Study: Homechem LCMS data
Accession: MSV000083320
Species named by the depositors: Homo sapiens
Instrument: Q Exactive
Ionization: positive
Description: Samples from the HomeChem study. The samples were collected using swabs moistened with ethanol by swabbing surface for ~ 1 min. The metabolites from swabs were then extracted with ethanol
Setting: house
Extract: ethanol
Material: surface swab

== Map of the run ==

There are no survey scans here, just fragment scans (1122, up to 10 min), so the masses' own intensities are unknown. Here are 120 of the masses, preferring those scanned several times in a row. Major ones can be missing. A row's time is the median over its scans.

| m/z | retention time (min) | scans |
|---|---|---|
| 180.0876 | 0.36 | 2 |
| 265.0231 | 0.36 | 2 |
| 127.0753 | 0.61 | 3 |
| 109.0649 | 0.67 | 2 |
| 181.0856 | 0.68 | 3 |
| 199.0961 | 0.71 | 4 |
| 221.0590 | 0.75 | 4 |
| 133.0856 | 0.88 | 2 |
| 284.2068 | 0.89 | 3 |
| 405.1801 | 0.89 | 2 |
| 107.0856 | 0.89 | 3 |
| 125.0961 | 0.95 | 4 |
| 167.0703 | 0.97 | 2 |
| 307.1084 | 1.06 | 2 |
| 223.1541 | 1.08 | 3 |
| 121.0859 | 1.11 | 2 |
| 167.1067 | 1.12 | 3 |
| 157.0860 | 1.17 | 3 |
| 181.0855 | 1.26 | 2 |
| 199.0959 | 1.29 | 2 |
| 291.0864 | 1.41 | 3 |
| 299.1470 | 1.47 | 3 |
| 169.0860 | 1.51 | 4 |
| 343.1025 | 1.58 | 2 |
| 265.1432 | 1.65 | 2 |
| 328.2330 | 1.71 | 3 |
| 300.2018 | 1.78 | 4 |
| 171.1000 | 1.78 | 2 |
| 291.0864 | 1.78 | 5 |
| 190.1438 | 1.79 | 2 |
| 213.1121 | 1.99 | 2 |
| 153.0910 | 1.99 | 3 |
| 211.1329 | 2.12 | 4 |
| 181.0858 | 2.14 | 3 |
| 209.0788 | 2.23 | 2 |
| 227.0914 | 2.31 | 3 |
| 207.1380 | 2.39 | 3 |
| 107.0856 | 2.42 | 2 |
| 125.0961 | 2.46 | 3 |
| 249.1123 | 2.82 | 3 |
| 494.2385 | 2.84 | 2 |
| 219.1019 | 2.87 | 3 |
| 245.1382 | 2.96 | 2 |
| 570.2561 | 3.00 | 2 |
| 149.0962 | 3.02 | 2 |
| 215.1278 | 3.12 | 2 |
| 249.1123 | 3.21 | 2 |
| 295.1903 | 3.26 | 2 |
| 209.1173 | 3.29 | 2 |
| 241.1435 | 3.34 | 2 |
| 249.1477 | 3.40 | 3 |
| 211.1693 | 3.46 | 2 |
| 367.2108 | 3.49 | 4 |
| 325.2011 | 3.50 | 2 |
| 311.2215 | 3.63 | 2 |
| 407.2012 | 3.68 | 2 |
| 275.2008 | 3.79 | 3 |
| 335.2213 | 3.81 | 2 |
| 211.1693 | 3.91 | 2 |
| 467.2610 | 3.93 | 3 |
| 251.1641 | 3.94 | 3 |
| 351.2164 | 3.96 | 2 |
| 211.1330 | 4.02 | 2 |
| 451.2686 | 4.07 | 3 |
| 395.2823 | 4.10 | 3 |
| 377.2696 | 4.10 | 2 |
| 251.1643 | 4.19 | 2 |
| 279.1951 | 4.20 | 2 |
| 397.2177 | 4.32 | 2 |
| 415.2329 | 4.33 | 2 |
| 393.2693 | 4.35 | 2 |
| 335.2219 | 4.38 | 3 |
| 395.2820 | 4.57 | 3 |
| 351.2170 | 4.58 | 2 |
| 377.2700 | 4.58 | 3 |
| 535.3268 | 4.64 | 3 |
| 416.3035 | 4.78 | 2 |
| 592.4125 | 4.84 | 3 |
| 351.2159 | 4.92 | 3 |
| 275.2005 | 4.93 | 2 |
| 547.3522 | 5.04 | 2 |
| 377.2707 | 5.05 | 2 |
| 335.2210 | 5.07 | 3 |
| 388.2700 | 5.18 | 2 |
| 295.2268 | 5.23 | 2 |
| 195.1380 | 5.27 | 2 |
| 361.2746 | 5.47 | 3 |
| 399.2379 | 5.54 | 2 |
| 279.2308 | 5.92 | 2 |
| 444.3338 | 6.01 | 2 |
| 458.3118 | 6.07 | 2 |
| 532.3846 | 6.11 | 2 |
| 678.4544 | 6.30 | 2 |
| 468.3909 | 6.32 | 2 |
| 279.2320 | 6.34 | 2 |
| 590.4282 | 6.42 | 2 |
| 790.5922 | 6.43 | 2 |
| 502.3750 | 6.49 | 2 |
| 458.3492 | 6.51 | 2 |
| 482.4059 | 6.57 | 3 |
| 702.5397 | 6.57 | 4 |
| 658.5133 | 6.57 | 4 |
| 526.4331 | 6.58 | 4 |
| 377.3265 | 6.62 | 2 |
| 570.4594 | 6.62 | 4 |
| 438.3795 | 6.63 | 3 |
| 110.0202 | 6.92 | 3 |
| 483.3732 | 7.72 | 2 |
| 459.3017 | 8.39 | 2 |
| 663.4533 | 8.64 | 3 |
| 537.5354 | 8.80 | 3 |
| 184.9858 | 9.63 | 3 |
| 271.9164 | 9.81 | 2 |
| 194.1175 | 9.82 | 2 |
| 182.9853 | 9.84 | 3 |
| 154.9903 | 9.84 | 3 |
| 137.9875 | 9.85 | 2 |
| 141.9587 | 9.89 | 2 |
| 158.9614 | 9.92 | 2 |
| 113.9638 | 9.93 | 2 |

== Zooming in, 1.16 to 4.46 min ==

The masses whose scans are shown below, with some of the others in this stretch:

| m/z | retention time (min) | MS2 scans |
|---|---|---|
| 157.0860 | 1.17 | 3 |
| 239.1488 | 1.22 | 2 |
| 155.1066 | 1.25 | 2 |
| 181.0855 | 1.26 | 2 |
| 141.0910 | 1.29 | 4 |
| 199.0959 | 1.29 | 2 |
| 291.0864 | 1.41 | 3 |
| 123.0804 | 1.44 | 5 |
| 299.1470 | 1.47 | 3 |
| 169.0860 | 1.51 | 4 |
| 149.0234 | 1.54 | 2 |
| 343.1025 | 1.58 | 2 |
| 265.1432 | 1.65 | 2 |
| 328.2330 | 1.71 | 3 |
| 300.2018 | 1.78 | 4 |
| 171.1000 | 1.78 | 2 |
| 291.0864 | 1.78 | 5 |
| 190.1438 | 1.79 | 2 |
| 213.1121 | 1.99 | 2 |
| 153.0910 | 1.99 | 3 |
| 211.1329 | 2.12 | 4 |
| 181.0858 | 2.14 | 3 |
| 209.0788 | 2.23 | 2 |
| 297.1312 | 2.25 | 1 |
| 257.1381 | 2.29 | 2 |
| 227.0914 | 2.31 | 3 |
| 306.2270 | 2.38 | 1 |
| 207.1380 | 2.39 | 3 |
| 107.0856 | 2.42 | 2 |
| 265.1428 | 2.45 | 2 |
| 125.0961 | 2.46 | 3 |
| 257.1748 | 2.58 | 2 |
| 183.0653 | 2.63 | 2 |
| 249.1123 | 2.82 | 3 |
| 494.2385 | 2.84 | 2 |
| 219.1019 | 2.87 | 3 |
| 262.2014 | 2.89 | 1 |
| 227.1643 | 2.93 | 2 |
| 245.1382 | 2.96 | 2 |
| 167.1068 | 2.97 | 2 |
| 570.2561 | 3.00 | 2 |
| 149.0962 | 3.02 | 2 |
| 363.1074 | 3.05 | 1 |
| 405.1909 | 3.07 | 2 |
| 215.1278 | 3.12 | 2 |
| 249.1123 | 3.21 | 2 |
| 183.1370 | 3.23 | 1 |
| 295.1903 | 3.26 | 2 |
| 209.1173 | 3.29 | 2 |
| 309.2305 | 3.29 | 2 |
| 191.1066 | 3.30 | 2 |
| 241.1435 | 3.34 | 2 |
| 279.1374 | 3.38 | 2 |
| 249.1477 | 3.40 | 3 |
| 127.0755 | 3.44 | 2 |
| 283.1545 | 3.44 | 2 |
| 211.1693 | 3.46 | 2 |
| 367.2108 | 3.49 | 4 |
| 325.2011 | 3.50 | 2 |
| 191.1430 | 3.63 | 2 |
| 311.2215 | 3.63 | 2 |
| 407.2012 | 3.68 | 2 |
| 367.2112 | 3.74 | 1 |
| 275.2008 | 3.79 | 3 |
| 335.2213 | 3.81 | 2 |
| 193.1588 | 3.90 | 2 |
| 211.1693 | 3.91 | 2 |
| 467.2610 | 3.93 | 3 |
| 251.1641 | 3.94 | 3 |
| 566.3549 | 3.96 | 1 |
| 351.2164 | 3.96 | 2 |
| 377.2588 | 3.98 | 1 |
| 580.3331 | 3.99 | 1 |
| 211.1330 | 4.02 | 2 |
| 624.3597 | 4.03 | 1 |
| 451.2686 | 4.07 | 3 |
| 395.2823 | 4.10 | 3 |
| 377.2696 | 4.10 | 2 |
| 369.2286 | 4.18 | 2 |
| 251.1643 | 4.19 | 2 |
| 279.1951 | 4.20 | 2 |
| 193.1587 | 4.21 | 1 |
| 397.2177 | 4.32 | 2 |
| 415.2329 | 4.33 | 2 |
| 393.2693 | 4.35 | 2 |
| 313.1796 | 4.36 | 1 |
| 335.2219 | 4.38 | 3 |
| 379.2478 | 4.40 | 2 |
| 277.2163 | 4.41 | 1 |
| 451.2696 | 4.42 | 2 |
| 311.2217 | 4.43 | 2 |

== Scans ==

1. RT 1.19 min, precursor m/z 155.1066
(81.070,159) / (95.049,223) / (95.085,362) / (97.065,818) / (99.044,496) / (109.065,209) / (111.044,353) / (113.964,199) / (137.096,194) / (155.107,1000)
Likely formula C9H14O2 ([M+H]+, ion C9H15O2+). Confidence 0.85.
Annotated peaks: m/z 81.070 C6H9+ (loss of C3H6O2); m/z 95.049 C6H7O+ (loss of C3H8O); m/z 95.085 C7H11+ (loss of C2H4O2); m/z 97.065 C6H9O+ (loss of C3H6O); m/z 99.044 C5H7O2+ (loss of C4H8); m/z 109.065 C7H9O+ (loss of C2H6O); m/z 111.044 C6H7O2+ (loss of C3H8); m/z 137.096 C9H13O+ (loss of H2O); m/z 155.107 C9H15O2+ (precursor)

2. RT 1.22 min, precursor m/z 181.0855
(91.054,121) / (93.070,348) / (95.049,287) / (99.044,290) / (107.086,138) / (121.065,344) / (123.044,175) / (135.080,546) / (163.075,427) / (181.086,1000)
The ion is C10H13O3+. Confidence 1.00.
Annotated peaks: m/z 91.054 C7H7+ (loss of C3H6O3); m/z 93.070 C7H9+ (loss of C3H4O3); m/z 95.049 C6H7O+ (loss of C4H6O2); m/z 99.044 C5H7O2+ (loss of C5H6O); m/z 107.086 C8H11+ (loss of C2H2O3); m/z 121.065 C8H9O+ (loss of C2H4O2); m/z 123.044 C7H7O2+ (loss of C3H6O); m/z 135.080 C9H11O+ (loss of CH2O2); m/z 163.075 C10H11O2+ (loss of H2O); m/z 181.086 C10H13O3+ (precursor)

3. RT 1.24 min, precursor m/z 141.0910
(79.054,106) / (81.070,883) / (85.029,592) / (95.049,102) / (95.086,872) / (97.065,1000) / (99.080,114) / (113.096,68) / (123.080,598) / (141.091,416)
The ion is C8H13O2+. Confidence 1.00.
Possible structures (probability): 22% 3-(oxan-2-yl)propanoic acid, O=C(O)CCC1CCCCO1 as [M+H-H2O]+; 10% Dimedone, CC1(C)CC(=O)CC(=O)C1 as [M+H]+; 6% 5-(1-hydroxy-2-methylpropyl)oxolan-2-one, CC(C)C(O)C1CCC(=O)O1 as [M+H-H2O]+; 62% other
Annotated peaks: m/z 79.054 C6H7+ (loss of C2H6O2); m/z 81.070 C6H9+ (loss of C2H4O2); m/z 85.029 C4H5O2+ (loss of C4H8); m/z 95.049 C6H7O+ (loss of C2H6O); m/z 95.086 C7H11+ (loss of CH2O2); m/z 97.065 C6H9O+ (loss of C2H4O); m/z 99.080 C6H11O+ (loss of C2H2O); m/z 113.096 C7H13O+ (loss of CO); m/z 123.080 C8H11O+ (loss of H2O); m/z 141.091 C8H13O2+ (precursor)

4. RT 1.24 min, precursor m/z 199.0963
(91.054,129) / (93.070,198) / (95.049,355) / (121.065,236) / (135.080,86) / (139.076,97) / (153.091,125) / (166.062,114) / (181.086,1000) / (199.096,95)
Likely formula C10H14O4 ([M+H]+, ion C10H15O4+). Confidence 0.91.
Annotated peaks: m/z 91.054 C7H7+; m/z 93.070 C7H9+; m/z 95.049 C6H7O+; m/z 121.065 C8H9O+ (loss of C2H6O3); m/z 135.080 C9H11O+ (loss of CH2O2 + H2O); m/z 139.076 C8H11O2+ (loss of C2H4O2); m/z 153.091 C9H13O2+ (loss of CH2O2); m/z 166.062 C9H10O3+•; m/z 181.086 C10H13O3+ (loss of H2O); m/z 199.096 C10H15O4+ (precursor)

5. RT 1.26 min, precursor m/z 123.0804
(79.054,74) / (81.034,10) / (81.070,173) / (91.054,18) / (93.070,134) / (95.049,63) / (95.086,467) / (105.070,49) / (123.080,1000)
The ion is C8H11O+. Confidence 1.00.
Annotated peaks: m/z 79.054 C6H7+ (loss of C2H4O); m/z 81.070 C6H9+ (loss of C2H2O); m/z 93.070 C7H9+ (loss of CH2O); m/z 95.049 C6H7O+ (loss of C2H4); m/z 95.086 C7H11+ (loss of CO); m/z 105.070 C8H9+ (loss of H2O); m/z 123.080 C8H11O+ (precursor)

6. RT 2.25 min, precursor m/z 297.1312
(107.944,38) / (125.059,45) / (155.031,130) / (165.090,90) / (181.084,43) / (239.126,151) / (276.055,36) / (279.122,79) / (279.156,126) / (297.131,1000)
Likely formula C13H22O6 ([M+Na]+, ion C13H22NaO6+). Confidence 0.85.
Annotated peaks: m/z 125.059 C7H9O2+; m/z 155.031 C5H8NaO4+; m/z 181.084 C8H14NaO3+; m/z 239.126 C11H20NaO4+ (loss of C2H2O2); m/z 297.131 C13H22NaO6+ (precursor)

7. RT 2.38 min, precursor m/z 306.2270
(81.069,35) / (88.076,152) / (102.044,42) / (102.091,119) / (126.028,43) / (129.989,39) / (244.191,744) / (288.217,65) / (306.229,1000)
Tentative composition C15H32NO5+. Confidence 0.51.
Possible structures for C15H31NO5 [M+H]+ (probability): 14% O=C(O)CCCCCCCCN(CCO)CCOCCO (in silico); 86% other
Annotated peaks: m/z 81.069 C6H9+; m/z 88.076 C4H10NO+; m/z 102.091 C5H12NO+; m/z 244.191 C13H26NO3+ (loss of C2H6O2); m/z 288.217 C15H30NO4+ (loss of H2O); m/z 306.229 C15H32NO5+ (precursor)

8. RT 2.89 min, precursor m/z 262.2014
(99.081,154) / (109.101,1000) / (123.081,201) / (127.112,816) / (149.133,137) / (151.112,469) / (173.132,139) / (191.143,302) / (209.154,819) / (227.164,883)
Likely formula C13H24O4 ([M+NH4]+, ion C13H28NO4+). Confidence 0.98.
Possible structures for C13H24O4 [M+NH4]+ (probability): 11% CC(=O)CCC(O)C1(C)CCC(C(C)(C)O)O1; 89% other
Annotated peaks: m/z 99.081 C6H11O+; m/z 109.101 C8H13+; m/z 123.081 C8H11O+; m/z 127.112 C8H15O+; m/z 149.133 C11H17+; m/z 151.112 C10H15O+; m/z 173.132 C13H17+; m/z 191.143 C13H19O+; m/z 209.154 C13H21O2+ (loss of 2 H2O + NH3); m/z 227.164 C13H23O3+ (loss of H2O + NH3)

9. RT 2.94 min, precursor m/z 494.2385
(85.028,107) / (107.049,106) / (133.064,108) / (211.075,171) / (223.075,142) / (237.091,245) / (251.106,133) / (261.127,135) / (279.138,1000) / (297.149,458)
Likely formula C25H32O9 ([M+NH4]+, ion C25H36NO9+). Confidence 0.98.
Annotated peaks: m/z 85.028 C4H5O2+; m/z 107.049 C7H7O+; m/z 133.064 C9H9O+; m/z 211.075 C14H11O2+; m/z 223.075 C15H11O2+; m/z 237.091 C16H13O2+; m/z 251.106 C17H15O2+; m/z 261.127 C19H17O+; m/z 297.149 C19H21O3+

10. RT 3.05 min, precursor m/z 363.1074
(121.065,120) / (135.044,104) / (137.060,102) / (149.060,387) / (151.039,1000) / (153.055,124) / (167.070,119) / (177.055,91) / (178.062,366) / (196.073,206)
Likely formula C18H18O8 ([M+H]+, ion C18H19O8+). Confidence 0.88.
Possible structures for C18H18O8 [M+H]+ (probability): 18% COc1cc(C(=O)C(CO)Oc2ccc(C(=O)O)cc2OC)ccc1O (in silico); 82% other
Annotated peaks: m/z 121.065 C8H9O+; m/z 135.044 C8H7O2+; m/z 137.060 C8H9O2+; m/z 149.060 C9H9O2+; m/z 151.039 C8H7O3+; m/z 153.055 C8H9O3+; m/z 167.070 C9H11O3+; m/z 177.055 C10H9O3+; m/z 178.062 C10H10O3+•; m/z 196.073 C10H12O4+•

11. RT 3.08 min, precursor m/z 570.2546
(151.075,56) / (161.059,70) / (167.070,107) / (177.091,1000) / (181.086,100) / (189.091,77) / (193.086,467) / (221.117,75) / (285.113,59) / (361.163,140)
[M+NH4]+ of C27H36O12; a weak lead is COc1cc(C2Oc3c(OC)cc(CCCO)cc3C2COC2OC(CO)C(O)C(O)C2O)cc(OC)c1O or something close to it. Confidence 0.52. Class: 2-arylbenzofuran flavonoids.
Possible structures for C27H36O12 [M+NH4]+ (probability): 25% COc1cc(C2Oc3c(OC)cc(CCCO)cc3C2COC2OC(CO)C(O)C(O)C2O)cc(OC)c1O; 75% other
Annotated peaks: m/z 151.075 C9H11O2+; m/z 161.059 C10H9O2+; m/z 167.070 C9H11O3+; m/z 177.091 C11H13O2+; m/z 181.086 C10H13O3+; m/z 189.091 C12H13O2+; m/z 193.086 C11H13O3+; m/z 221.117 C13H17O3+; m/z 285.113 C17H17O4+

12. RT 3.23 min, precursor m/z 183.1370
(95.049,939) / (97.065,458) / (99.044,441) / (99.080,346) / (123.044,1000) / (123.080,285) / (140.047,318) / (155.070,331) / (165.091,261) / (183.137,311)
The ion is C11H19O2+. Confidence 0.92.
Annotated peaks: m/z 95.049 C6H7O+ (loss of C5H12O); m/z 97.065 C6H9O+ (loss of C5H10O); m/z 99.044 C5H7O2+ (loss of C6H12); m/z 99.080 C6H11O+ (loss of C5H8O); m/z 123.080 C8H11O+ (loss of C3H8O); m/z 183.137 C11H19O2+ (precursor)

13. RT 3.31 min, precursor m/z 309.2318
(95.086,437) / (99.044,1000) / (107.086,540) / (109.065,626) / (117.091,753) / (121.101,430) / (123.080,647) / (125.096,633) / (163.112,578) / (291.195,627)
Small ions: 121.101 C9H13+, 117.091 C6H13O2+, 109.065 C7H9O+, 107.086 C8H11+, 99.044 C5H7O2+, 95.086 C7H11+. Formula: undetermined. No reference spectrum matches.

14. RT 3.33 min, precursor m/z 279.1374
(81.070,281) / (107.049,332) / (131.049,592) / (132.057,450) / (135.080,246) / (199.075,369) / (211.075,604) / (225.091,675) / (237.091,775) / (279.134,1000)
Neutral losses: C3H6 to 237.091, C5H8 to 211.075. Ranked ion formulas (unconfirmed): C19H19O2+, score 0.75; C11H23N2O4S+, score 0.22. Under C19H19O2+: assigned product ions: 237.091 C16H13O2+, 225.091 C15H13O2+, 211.075 C14H11O2+, 199.075 C13H11O2+, 135.080 C9H11O+, 131.049 C9H7O+, 107.049 C7H7O+, 81.070 C6H9+. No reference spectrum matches.

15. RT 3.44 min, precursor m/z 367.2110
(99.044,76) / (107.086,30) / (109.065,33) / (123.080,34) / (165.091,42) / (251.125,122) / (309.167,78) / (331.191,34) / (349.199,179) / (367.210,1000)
Reads as magnesium adduct ion (MgC16H36O5Cl+). Confidence 0.67.

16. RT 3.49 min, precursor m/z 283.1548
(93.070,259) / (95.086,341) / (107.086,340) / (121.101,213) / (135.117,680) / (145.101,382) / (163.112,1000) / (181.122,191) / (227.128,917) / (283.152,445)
Likely formula C15H22O5 ([M+H]+, ion C15H23O5+). Confidence 0.80.
Annotated peaks: m/z 93.070 C7H9+; m/z 95.086 C7H11+; m/z 107.086 C8H11+; m/z 121.101 C9H13+; m/z 135.117 C10H15+; m/z 145.101 C11H13+; m/z 163.112 C11H15O+; m/z 181.122 C11H17O2+; m/z 227.128 C12H19O4+ (loss of C3H4O); m/z 283.152 C15H23O5+ (precursor)

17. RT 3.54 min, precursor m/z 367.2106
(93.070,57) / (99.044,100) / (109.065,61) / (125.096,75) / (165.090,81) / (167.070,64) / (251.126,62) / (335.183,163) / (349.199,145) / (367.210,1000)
The ion is C20H31O6+. A better scan would help confirm this. Confidence 0.95.
Annotated peaks: m/z 93.070 C7H9+; m/z 99.044 C5H7O2+; m/z 109.065 C7H9O+; m/z 125.096 C8H13O+; m/z 167.070 C9H11O3+; m/z 367.210 C20H31O6+ (precursor)

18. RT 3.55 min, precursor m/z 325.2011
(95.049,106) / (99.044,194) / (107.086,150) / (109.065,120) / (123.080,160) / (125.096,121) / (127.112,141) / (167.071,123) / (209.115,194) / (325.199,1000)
Small ions: 167.071 C9H11O3+, 127.112 C8H15O+, 125.096 C8H13O+, 123.080 C8H11O+, 109.065 C7H9O+, 107.086 C8H11+, 99.044 C5H7O2+, 95.049 C6H7O+. Formula: undetermined. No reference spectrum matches.

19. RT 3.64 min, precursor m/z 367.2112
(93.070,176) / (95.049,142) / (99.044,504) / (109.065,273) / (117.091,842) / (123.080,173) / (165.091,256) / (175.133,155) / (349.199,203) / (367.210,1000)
Tentative composition C20H31O6+. A better scan would help confirm this. Confidence 0.87.
Annotated peaks: m/z 93.070 C7H9+; m/z 95.049 C6H7O+; m/z 99.044 C5H7O2+; m/z 109.065 C7H9O+; m/z 117.091 C6H13O2+; m/z 123.080 C8H11O+; m/z 165.091 C10H13O2+; m/z 175.133 C9H19O3+; m/z 367.210 C20H31O6+ (precursor)

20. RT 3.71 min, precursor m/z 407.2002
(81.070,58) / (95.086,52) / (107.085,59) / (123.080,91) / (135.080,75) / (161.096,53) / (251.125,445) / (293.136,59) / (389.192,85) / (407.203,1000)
Small ions: 135.080 C9H11O+, 123.080 C8H11O+, 107.085 C8H11+, 95.086 C7H11+, 81.070 C6H9+. Formula: undetermined. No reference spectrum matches.

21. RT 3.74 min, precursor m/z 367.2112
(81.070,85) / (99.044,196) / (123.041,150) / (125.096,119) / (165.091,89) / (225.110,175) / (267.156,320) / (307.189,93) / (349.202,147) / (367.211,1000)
Tentative composition C20H31O6+. A better scan would help confirm this. Confidence 0.88.
Annotated peaks: m/z 81.070 C6H9+; m/z 99.044 C5H7O2+; m/z 125.096 C8H13O+; m/z 165.091 C10H13O2+; m/z 307.189 C18H27O4+ (loss of C2H4O2); m/z 349.202 C20H29O5+ (loss of H2O); m/z 367.211 C20H31O6+ (precursor)

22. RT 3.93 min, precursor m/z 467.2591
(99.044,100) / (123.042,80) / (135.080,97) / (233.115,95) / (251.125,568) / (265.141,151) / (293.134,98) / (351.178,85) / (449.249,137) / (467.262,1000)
Neutral losses: H2O to 449.249. Small ions: 135.080 C9H11O+, 99.044 C5H7O2+. Formula: undetermined. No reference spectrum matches.

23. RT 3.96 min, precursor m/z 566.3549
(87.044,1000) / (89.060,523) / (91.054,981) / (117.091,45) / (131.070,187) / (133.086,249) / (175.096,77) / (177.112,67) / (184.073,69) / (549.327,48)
Likely OCCOCCOCCOCCOCCOCCOCCOCCOCCOCCOCc1ccccc1 (C27H48O11, [M+NH4]+). Confidence 0.74. Class: Benzene and substituted derivatives.
Possible structures for C27H48O11 [M+NH4]+ (probability): 74% OCCOCCOCCOCCOCCOCCOCCOCCOCCOCCOCc1ccccc1; 26% other
Annotated peaks: m/z 87.044 C4H7O2+; m/z 89.060 C4H9O2+ (piece *CCOCCO); m/z 91.054 C7H7+ benzyl/tropylium; m/z 117.091 C6H13O2+; m/z 131.070 C6H11O3+; m/z 133.086 C6H13O3+ (piece *CCOCCOCCO); m/z 175.096 C8H15O4+; m/z 177.112 C8H17O4+ (piece *CCOCCOCCOCCO); m/z 549.327 C27H49O11+ (loss of NH3)

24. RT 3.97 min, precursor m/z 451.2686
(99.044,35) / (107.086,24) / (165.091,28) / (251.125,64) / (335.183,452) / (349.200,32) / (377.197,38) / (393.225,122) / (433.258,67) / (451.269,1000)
Neutral losses: H2O to 433.258. Small ions: 107.086 C8H11+, 99.044 C5H7O2+. Formula: undetermined. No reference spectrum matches.

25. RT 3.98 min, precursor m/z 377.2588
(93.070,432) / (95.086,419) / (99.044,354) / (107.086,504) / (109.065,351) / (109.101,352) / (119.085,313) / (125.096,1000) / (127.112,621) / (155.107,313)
Small ions: 155.107 C9H15O2+, 127.112 C8H15O+, 125.096 C8H13O+, 119.085 C9H11+, 109.101 C8H13+, 109.065 C7H9O+, 107.086 C8H11+, 99.044 C5H7O2+, 95.086 C7H11+, 93.070 C7H9+. Ranked ion formulas (unconfirmed): C25H33N2O+, score 0.42. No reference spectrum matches.

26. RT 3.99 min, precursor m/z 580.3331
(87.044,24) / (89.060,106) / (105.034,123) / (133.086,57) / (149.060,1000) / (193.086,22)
Likely O=C(OCCOCCOCCOCCOCCOCCOCCOCCOCCOCCO)c1ccccc1 (C27H46O12, [M+NH4]+). Confidence 0.71.
Possible structures for C27H46O12 [M+NH4]+ (probability): 71% O=C(OCCOCCOCCOCCOCCOCCOCCOCCOCCOCCO)c1ccccc1; 29% other
Annotated peaks: m/z 89.060 C4H9O2+ (piece *CCOCCO); m/z 105.034 C7H5O+ benzoyl; m/z 133.086 C6H13O3+ (piece *CCOCCOCCO); m/z 149.060 C9H9O2+ (piece *CCOC(=O)c1ccccc1)

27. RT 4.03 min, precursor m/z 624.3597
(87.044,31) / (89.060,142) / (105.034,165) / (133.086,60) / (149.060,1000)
Likely formula C29H50O13 ([M+NH4]+, ion C29H54NO13+). Confidence 0.99.
Possible structures for C29H50O13 [M+NH4]+ (probability): 21% O=C(OCCOCCOCCOCCOCCOCCOCCOCCOCCOCCOCCO)c1ccccc1 (in silico); 79% other
Annotated peaks: m/z 89.060 C4H9O2+; m/z 105.034 C7H5O+; m/z 133.086 C6H13O3+; m/z 149.060 C9H9O2+

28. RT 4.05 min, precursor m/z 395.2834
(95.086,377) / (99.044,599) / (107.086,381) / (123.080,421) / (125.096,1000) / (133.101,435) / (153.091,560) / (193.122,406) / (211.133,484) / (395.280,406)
Small ions: 153.091 C9H13O2+, 133.101 C10H13+, 125.096 C8H13O+, 123.080 C8H11O+, 107.086 C8H11+, 99.044 C5H7O2+, 95.086 C7H11+. Formula: undetermined. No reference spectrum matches.

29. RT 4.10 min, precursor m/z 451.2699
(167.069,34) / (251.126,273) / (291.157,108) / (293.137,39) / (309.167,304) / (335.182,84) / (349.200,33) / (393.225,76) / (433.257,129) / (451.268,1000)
Formula: undetermined. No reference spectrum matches.

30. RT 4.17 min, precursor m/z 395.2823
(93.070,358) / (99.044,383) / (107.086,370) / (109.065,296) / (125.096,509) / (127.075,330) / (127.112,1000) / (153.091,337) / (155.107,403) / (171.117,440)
Small ions: 171.117 C13H15+, 155.107 C9H15O2+, 127.112 C8H15O+, 127.075 C7H11O2+, 125.096 C8H13O+, 109.065 C7H9O+, 107.086 C8H11+, 99.044 C5H7O2+, 93.070 C7H9+. Ranked ion formulas (unconfirmed): C20H43O5S+, score 0.31. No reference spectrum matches.

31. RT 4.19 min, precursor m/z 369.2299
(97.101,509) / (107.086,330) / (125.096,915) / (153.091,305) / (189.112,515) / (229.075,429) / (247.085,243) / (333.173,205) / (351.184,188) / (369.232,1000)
Small ions: 125.096 C8H13O+, 107.086 C8H11+, 97.101 C7H13+. Formula: undetermined. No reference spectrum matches.

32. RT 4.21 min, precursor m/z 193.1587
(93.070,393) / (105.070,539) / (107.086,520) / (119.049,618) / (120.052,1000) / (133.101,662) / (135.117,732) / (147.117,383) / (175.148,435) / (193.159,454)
Likely formula C13H20O ([M+H]+, ion C13H21O+). Confidence 0.72.
Possible structures for C13H20O [M+H]+ (probability): 14% CC(=O)CCC1=C(C)C=CCC1(C)C; 3% 3-Carene, 10-(acetylmethyl)-, CC(=O)CCC1=CCC2C(C1)C2(C)C; 83% other
Annotated peaks: m/z 93.070 C7H9+; m/z 105.070 C8H9+ (loss of C5H12O); m/z 107.086 C8H11+ (loss of C5H10O); m/z 133.101 C10H13+ (loss of C3H8O); m/z 135.117 C10H15+ (loss of C3H6O); m/z 147.117 C11H15+ (loss of C2H6O); m/z 175.148 C13H19+ (loss of H2O); m/z 193.159 C13H21O+ (precursor)

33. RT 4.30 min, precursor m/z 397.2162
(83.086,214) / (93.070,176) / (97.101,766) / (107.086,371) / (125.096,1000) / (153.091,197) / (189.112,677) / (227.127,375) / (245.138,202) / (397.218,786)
Small ions: 125.096 C8H13O+, 107.086 C8H11+, 97.101 C7H13+, 93.070 C7H9+, 83.086 C6H11+. Ranked ion formulas (unconfirmed): C20H33N2O4S+, score 0.15. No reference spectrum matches.

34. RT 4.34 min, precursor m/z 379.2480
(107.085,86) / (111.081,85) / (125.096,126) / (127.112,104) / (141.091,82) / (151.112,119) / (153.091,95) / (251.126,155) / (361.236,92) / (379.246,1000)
Likely formula C22H34O5 ([M+H]+, ion C22H35O5+). Confidence 0.80.
Annotated peaks: m/z 107.085 C8H11+; m/z 111.081 C7H11O+; m/z 125.096 C8H13O+; m/z 127.112 C8H15O+; m/z 141.091 C8H13O2+; m/z 151.112 C10H15O+; m/z 153.091 C9H13O2+; m/z 361.236 C22H33O4+ (loss of H2O); m/z 379.246 C22H35O5+ (precursor)

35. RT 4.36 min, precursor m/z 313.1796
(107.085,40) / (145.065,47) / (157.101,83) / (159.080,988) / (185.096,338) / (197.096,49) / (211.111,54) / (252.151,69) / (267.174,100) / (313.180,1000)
The ion is C20H25O3+. Confidence 1.00. Class: Prenol lipids.
Annotated peaks: m/z 107.085 C8H11+; m/z 145.065 C10H9O+; m/z 157.101 C12H13+; m/z 159.080 C11H11O+; m/z 185.096 C13H13O+; m/z 197.096 C14H13O+; m/z 211.111 C15H15O+; m/z 267.174 C19H23O+ (loss of CH2O2); m/z 313.180 C20H25O3+ (precursor)

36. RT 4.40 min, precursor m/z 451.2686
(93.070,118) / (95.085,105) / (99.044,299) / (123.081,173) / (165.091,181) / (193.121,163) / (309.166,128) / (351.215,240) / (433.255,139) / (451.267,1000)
Small ions: 123.081 C8H11O+, 99.044 C5H7O2+, 95.085 C7H11+, 93.070 C7H9+. Formula: undetermined. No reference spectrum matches.

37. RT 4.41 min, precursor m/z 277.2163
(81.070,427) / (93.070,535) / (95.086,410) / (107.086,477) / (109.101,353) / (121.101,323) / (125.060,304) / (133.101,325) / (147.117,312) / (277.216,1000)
The ion is C18H29O2+. A better scan would help confirm this. Confidence 0.98.
Annotated peaks: m/z 81.070 C6H9+; m/z 93.070 C7H9+; m/z 95.086 C7H11+; m/z 107.086 C8H11+; m/z 109.101 C8H13+; m/z 121.101 C9H13+; m/z 125.060 C7H9O2+; m/z 133.101 C10H13+; m/z 147.117 C11H15+; m/z 277.216 C18H29O2+ (precursor)

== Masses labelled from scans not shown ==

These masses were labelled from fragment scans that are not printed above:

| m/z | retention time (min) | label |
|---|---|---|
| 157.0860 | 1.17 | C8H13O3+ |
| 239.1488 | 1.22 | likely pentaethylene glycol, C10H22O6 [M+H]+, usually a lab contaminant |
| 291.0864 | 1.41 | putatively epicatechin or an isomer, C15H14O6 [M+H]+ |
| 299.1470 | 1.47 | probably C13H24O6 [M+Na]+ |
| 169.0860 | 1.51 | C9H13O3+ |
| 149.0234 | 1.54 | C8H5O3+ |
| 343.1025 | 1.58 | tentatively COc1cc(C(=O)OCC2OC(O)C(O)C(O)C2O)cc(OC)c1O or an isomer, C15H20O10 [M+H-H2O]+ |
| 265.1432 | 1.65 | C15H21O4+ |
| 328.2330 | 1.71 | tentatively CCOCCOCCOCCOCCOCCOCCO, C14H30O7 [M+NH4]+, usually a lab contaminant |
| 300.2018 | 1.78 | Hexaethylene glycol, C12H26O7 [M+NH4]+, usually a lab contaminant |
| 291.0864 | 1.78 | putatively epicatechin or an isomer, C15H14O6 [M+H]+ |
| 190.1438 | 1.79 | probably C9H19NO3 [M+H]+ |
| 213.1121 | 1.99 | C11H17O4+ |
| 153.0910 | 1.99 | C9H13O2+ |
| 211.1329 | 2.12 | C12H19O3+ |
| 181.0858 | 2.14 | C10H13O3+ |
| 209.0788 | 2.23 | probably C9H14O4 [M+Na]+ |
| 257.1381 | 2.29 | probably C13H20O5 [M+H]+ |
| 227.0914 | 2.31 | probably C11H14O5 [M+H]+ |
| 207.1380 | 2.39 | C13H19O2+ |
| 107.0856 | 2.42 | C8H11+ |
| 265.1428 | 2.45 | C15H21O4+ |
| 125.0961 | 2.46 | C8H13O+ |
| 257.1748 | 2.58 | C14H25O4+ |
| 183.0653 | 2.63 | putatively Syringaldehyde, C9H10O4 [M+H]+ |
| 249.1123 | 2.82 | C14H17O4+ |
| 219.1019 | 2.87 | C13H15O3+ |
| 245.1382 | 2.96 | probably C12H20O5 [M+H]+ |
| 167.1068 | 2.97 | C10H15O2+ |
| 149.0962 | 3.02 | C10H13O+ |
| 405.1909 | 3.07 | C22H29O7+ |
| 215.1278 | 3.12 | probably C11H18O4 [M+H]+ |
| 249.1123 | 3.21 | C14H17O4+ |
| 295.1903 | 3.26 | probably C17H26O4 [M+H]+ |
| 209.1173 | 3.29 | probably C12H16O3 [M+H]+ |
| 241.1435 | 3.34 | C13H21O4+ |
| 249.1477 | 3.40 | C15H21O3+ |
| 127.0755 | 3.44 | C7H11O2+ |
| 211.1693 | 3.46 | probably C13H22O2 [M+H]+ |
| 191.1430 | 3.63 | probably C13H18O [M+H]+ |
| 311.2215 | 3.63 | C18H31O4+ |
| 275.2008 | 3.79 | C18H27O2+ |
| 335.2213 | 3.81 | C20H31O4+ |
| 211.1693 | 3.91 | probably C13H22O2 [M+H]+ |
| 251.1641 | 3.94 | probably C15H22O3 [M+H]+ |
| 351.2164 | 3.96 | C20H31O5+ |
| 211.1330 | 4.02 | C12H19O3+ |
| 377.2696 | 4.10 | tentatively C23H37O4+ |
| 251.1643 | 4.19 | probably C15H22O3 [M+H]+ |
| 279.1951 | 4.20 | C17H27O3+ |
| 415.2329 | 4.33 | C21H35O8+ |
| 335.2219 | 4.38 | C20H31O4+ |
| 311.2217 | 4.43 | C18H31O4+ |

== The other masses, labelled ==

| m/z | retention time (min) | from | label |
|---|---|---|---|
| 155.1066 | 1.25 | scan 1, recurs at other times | probably C9H14O2 [M+H]+ (perhaps background, or a peak's tail) |
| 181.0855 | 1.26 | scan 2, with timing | probably [M+H-H2O]+ of the molecule that gives 199.0959 (C10H14O4) |
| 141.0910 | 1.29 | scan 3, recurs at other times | C8H13O2+ (perhaps background, or a peak's tail) |
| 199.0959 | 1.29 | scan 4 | probably C10H14O4 [M+H]+ |
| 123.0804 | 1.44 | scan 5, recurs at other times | C8H11O+ (perhaps background, or a peak's tail) |
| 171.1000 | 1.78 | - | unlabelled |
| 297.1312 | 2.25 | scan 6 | probably C13H22O6 [M+Na]+ |
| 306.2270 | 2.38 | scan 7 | tentatively C15H32NO5+ |
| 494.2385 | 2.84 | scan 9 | probably C25H32O9 [M+NH4]+ |
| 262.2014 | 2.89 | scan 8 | probably C13H24O4 [M+NH4]+ |
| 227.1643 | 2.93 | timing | probably [M+H-H2O]+ of the molecule that gives 262.2014 (C13H24O4) |
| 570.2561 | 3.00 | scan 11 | tentatively COc1cc(C2Oc3c(OC)cc(CCCO)cc3C2COC2OC(CO)C(O)C(O)C2O)cc(OC)c1O or an isomer, C27H36O12 [M+NH4]+ |
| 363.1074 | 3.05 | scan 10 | probably C18H18O8 [M+H]+ |
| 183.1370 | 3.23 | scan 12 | C11H19O2+ |
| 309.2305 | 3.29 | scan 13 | unlabelled |
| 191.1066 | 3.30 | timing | probably [M+H-H2O]+ of the molecule that gives 209.1173 (C12H16O3) |
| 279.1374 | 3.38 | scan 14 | unlabelled |
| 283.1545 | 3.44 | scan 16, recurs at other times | probably C15H22O5 [M+H]+ (perhaps background, or a peak's tail) |
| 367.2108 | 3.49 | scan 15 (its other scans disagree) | probably a magnesium adduct ion |
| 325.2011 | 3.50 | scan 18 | unlabelled |
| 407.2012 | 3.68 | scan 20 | unlabelled |
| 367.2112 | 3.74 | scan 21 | tentatively C20H31O6+ |
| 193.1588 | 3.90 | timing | probably [M+H-H2O]+ of the molecule that gives 211.1693 (C13H22O2) |
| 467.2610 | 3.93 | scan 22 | unlabelled |
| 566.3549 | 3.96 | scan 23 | likely OCCOCCOCCOCCOCCOCCOCCOCCOCCOCCOCc1ccccc1, C27H48O11 [M+NH4]+, usually a lab contaminant |
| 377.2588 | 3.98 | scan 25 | unlabelled |
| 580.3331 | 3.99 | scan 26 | likely O=C(OCCOCCOCCOCCOCCOCCOCCOCCOCCOCCO)c1ccccc1, C27H46O12 [M+NH4]+, usually a lab contaminant |
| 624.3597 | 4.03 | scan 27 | probably C29H50O13 [M+NH4]+ |
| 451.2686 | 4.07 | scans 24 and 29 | unlabelled |
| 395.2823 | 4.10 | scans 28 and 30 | unlabelled |
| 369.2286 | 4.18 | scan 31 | unlabelled |
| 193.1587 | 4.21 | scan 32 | probably C13H20O [M+H]+ |
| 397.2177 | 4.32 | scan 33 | unlabelled |
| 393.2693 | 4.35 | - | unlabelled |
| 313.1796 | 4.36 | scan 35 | C20H25O3+ |
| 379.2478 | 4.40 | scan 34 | probably C22H34O5 [M+H]+ |
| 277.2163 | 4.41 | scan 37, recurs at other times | probably C18H29O2+ (perhaps background, or a peak's tail) |
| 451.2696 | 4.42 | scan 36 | unlabelled |

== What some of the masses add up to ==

- At 1.29 min, 2 masses probably come from one molecule, C10H14O4: 199.0959 [M+H]+ and 181.0855 [M+H-H2O]+.
- At 2.89 min, 2 masses probably come from one molecule, C13H24O4: 262.2014 [M+NH4]+ and 227.1643 [M+H-H2O]+.
- At 3.29 min, 2 masses probably come from one molecule, C12H16O3: 209.1173 [M+H]+ and 191.1066 [M+H-H2O]+.
- At 3.91 min, 2 masses probably come from one molecule, C13H22O2: 211.1693 [M+H]+ and 193.1588 [M+H-H2O]+.